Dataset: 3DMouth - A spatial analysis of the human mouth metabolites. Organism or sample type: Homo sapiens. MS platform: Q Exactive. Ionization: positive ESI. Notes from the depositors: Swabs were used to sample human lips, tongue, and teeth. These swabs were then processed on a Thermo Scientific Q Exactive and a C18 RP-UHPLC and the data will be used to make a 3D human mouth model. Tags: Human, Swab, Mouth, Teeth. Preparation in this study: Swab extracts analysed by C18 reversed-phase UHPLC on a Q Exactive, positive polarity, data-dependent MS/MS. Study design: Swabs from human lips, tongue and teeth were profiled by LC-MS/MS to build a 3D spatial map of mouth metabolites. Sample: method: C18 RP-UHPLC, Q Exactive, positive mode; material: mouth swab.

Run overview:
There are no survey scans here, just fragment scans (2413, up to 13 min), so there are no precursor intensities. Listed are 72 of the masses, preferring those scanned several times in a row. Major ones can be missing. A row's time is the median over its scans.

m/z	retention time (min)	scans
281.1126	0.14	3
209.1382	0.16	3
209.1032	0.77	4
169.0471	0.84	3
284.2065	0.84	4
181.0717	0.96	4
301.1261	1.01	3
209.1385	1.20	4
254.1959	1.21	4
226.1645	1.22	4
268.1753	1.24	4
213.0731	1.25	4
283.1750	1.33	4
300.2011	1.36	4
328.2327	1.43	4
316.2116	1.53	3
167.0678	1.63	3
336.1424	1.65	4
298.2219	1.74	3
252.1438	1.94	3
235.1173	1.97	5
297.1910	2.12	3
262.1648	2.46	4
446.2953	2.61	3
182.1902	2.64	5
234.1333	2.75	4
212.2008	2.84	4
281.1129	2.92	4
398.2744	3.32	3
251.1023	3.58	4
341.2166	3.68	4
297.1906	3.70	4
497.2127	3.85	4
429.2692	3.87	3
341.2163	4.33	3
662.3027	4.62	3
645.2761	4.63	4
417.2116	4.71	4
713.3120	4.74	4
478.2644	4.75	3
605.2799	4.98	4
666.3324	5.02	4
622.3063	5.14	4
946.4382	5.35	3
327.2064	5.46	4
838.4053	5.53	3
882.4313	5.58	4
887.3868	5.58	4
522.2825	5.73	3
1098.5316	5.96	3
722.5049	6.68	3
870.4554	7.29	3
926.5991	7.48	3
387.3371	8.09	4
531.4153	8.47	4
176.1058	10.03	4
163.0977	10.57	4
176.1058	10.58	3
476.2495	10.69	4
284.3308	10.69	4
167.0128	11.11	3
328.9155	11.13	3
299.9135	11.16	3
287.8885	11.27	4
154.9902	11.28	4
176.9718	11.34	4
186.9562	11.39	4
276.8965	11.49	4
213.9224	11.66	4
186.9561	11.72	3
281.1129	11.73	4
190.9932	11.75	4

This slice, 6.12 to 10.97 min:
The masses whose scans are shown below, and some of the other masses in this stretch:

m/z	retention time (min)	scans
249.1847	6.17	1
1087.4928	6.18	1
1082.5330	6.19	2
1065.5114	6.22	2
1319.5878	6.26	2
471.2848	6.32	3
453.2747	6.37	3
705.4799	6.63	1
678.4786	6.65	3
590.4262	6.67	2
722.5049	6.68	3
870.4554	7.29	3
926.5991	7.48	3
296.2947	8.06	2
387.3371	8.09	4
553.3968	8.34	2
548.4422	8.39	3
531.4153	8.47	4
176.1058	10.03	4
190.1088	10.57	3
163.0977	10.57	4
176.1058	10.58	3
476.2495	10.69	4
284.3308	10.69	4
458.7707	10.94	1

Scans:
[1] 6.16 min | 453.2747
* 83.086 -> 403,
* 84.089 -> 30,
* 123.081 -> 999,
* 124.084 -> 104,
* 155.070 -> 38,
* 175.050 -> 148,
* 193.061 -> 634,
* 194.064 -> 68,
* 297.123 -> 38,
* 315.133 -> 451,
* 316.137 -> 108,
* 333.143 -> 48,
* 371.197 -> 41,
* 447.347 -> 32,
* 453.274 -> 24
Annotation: Tentative composition C27H37N2O4+.
Peaks: 453.274 = C27H37N2O4+ precursor | 371.197 = C21H27N2O4+ | 315.133 = C17H19N2O4+ | 193.061 = C9H9N2O3+ | 175.050 = C9H7N2O2+ | 123.081 = C8H11O+ | 83.086 = C6H11+

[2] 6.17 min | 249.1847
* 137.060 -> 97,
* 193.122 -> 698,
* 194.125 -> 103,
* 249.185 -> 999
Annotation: Likely 3',5'-Bis(tert-butyl)-4'-hydroxyacetophenone, CC(=O)c1cc(C(C)(C)C)c(O)c(C(C)(C)C)c1 (C16H24O2, [M+H]+).
Peaks: 249.185 = C16H25O2+ precursor | 193.122 = C12H17O2+ (piece *c1cc(C(C)=O)cc(C(C)(C)C)c1O) | 137.060 = C8H9O2+
Structure candidates for C16H24O2 [M+H]+, most likely first: 3',5'-Bis(tert-butyl)-4'-hydroxyacetophenone, CC(=O)c1cc(C(C)(C)C)c(O)c(C(C)(C)C)c1, p=0.86 | 1-(3,5-dibutyl-4-hydroxyphenyl)ethanone, CCCCc1cc(C(C)=O)cc(CCCC)c1O, p=0.04 | other, p=0.10

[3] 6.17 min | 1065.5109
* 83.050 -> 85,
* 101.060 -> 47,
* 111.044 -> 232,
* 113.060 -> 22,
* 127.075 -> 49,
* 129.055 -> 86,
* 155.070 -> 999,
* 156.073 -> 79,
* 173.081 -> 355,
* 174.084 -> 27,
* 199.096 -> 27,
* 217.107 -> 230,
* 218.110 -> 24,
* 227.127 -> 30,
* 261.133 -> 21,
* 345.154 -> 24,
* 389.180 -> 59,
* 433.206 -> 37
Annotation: Tentative composition C50H81O24+.
Peaks: 389.180 = C18H29O9+ | 217.107 = C10H17O5+ | 129.055 = C6H9O3+ | 127.075 = C7H11O2+ | 111.044 = C6H7O2+ | 101.060 = C5H9O2+ | 83.050 = C5H7O+

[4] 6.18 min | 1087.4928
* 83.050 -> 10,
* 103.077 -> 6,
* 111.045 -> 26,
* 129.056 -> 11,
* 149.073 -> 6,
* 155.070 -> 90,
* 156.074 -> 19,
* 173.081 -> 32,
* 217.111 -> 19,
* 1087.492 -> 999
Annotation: Tentative composition C50H80NaO24+. This ion alone may not settle the call.
Peaks: 1087.492 = C50H80NaO24+ precursor | 129.056 = C6H9O3+ | 111.045 = C6H7O2+ | 103.077 = C5H11O2+ | 83.050 = C5H7O+

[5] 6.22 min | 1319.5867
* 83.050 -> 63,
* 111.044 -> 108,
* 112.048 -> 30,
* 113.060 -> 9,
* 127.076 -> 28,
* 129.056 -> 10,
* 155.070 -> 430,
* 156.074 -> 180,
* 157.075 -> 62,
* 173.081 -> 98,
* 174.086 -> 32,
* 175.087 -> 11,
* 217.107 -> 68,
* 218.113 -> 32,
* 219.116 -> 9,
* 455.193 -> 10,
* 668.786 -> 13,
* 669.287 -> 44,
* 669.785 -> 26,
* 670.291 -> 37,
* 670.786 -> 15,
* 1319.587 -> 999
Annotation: Likely formula C30H48O15 ([2M+Na]+, ion C60H96NaO30+). Likely class: Carboxylic acids and derivatives. This ion alone may not settle the call.
Peaks: 1319.587 = C60H96NaO30+ precursor | 127.076 = C7H11O2+ | 111.044 = C6H7O2+ | 83.050 = C5H7O+

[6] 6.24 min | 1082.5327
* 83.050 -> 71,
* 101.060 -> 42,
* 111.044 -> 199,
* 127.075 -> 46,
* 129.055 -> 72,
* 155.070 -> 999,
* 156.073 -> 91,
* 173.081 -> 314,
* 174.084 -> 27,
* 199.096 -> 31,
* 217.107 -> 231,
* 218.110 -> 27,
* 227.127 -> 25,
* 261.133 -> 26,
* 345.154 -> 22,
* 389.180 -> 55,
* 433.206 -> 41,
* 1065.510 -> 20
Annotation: Tentative composition C50H84NO24+. This ion alone may not settle the call.
Peaks: 433.206 = C20H33O10+ | 389.180 = C18H29O9+ | 217.107 = C10H17O5+ | 129.055 = C6H9O3+ | 127.075 = C7H11O2+ | 111.044 = C6H7O2+ | 101.060 = C5H9O2+ | 83.050 = C5H7O+

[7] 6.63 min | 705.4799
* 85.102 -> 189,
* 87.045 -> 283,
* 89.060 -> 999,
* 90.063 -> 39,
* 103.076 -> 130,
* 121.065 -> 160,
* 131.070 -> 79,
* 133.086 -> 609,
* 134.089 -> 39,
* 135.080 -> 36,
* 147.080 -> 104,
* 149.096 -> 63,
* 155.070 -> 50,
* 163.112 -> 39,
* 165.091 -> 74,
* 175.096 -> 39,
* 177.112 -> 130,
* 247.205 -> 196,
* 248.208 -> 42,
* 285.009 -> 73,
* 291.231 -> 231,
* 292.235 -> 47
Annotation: [M+H]+ of C37H68O12; a weak lead is CCCCCCCCCc1ccc(OCCOCCOCCOCCOCCOCCOCCOCCOCCOCCOCCO)cc1 or something close to it. Likely class: Phenol ethers.
Peaks: 291.231 = C19H31O2+ | 285.009 = C7H9O12+ | 247.205 = C17H27O+ | 177.112 = C8H17O4+ | 165.091 = C10H13O2+ | 149.096 = C10H13O+ | 147.080 = C10H11O+ | 131.070 = C6H11O3+ | 121.065 = C8H9O+ | 103.076 = C5H11O2+ | 89.060 = C4H9O2+ | 87.045 = C4H7O2+ | 85.102 = C6H13+
Structure candidates for C37H68O12 [M+H]+, most likely first: CCCCCCCCCc1ccc(OCCOCCOCCOCCOCCOCCOCCOCCOCCOCCOCCO)cc1, p=0.38 | CCCCCCC(C)(C)c1ccc(OCCOCCOCCOCCOCCOCCOCCOCCOCCOCCOCCO)cc1, p=0.04 | CCC(C)CCC(CC)c1ccc(OCCOCCOCCOCCOCCOCCOCCOCCOCCOCCOCCO)cc1, p=0.03 | other, p=0.55

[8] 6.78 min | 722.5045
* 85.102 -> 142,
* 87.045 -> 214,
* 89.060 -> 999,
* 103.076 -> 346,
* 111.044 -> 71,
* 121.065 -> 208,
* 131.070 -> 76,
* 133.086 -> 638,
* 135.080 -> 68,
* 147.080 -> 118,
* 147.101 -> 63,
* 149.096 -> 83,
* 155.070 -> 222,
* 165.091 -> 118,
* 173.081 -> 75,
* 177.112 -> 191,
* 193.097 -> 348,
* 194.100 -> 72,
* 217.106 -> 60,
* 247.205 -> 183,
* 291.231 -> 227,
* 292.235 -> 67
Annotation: Elutes with scan 7, and together they fit one molecule, C37H68O12, as [M+H]+ there and [M+NH4]+ here. The ion is then C37H72NO12+.
Peaks: 291.231 = C19H31O2+ | 247.205 = C17H27O+ | 217.106 = C10H17O5+ | 177.112 = C8H17O4+ | 165.091 = C10H13O2+ | 149.096 = C10H13O+ | 147.101 = C7H15O3+ | 147.080 = C10H11O+ | 135.080 = C9H11O+ | 131.070 = C6H11O3+ | 121.065 = C8H9O+ | 111.044 = C6H7O2+ | 103.076 = C5H11O2+ | 89.060 = C4H9O2+ | 87.045 = C4H7O2+ | 85.102 = C6H13+
Structure candidates for C37H68O12 [M+NH4]+, most likely first: CCCCCCCCCc1ccc(OCCOCCOCCOCCOCCOCCOCCOCCOCCOCCOCCO)cc1, p=0.48 | CCCCCCC(C)(C)c1ccc(OCCOCCOCCOCCOCCOCCOCCOCCOCCOCCOCCO)cc1, p=0.04 | other, p=0.48

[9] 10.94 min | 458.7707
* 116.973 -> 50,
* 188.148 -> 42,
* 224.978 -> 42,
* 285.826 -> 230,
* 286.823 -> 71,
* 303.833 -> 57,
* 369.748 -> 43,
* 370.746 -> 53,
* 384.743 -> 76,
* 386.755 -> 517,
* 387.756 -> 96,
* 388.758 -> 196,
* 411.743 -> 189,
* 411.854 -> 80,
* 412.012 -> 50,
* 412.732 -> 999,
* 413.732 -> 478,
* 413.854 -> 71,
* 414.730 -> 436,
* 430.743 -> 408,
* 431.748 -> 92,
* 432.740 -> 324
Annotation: Likely inorganic or metal-containing ion.

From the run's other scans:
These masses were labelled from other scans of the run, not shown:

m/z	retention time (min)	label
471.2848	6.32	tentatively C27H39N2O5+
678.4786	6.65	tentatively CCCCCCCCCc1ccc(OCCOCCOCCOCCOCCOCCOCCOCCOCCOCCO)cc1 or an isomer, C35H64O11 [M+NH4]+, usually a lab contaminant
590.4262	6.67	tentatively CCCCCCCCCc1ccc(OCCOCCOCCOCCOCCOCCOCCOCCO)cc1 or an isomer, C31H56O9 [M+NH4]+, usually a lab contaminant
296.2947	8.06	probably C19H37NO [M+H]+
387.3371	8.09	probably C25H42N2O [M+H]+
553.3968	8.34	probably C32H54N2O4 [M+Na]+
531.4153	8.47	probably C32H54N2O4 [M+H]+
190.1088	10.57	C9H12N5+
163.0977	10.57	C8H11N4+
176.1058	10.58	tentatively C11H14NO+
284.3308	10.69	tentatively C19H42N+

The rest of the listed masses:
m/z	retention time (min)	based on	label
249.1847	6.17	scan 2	likely 3',5'-Bis(tert-butyl)-4'-hydroxyacetophenone, C16H24O2 [M+H]+, usually a lab contaminant
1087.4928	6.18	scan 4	tentatively C50H80NaO24+
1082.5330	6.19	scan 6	tentatively C50H84NO24+
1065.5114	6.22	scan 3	tentatively C50H81O24+
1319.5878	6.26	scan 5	probably C30H48O15 [2M+Na]+
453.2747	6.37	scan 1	tentatively C27H37N2O4+
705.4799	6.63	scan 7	tentatively CCCCCCCCCc1ccc(OCCOCCOCCOCCOCCOCCOCCOCCOCCOCCOCCO)cc1 or an isomer, C37H68O12 [M+H]+, usually a lab contaminant
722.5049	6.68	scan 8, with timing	probably [M+NH4]+ of the molecule that gives 705.4799 (C37H68O12), usually a lab contaminant
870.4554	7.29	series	likely an ethoxylated polymer, in a series 44.026 Da apart in neutral mass
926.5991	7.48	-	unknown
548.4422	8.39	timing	probably [M+NH4]+ of the molecule that gives 531.4153 (C32H54N2O4)
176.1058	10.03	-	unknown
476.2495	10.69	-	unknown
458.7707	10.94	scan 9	probably an inorganic or metal-containing ion

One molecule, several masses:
- At 6.63 min, 2 masses probably come from one molecule, tentatively CCCCCCCCCc1ccc(OCCOCCOCCOCCOCCOCCOCCOCCOCCOCCOCCO)cc1 or an isomer (C37H68O12), usually a lab contaminant: 705.4799 [M+H]+ and 722.5049 [M+NH4]+.
- At 8.47 min, 2 masses probably come from one molecule, C32H54N2O4: 531.4153 [M+H]+ and 548.4422 [M+NH4]+.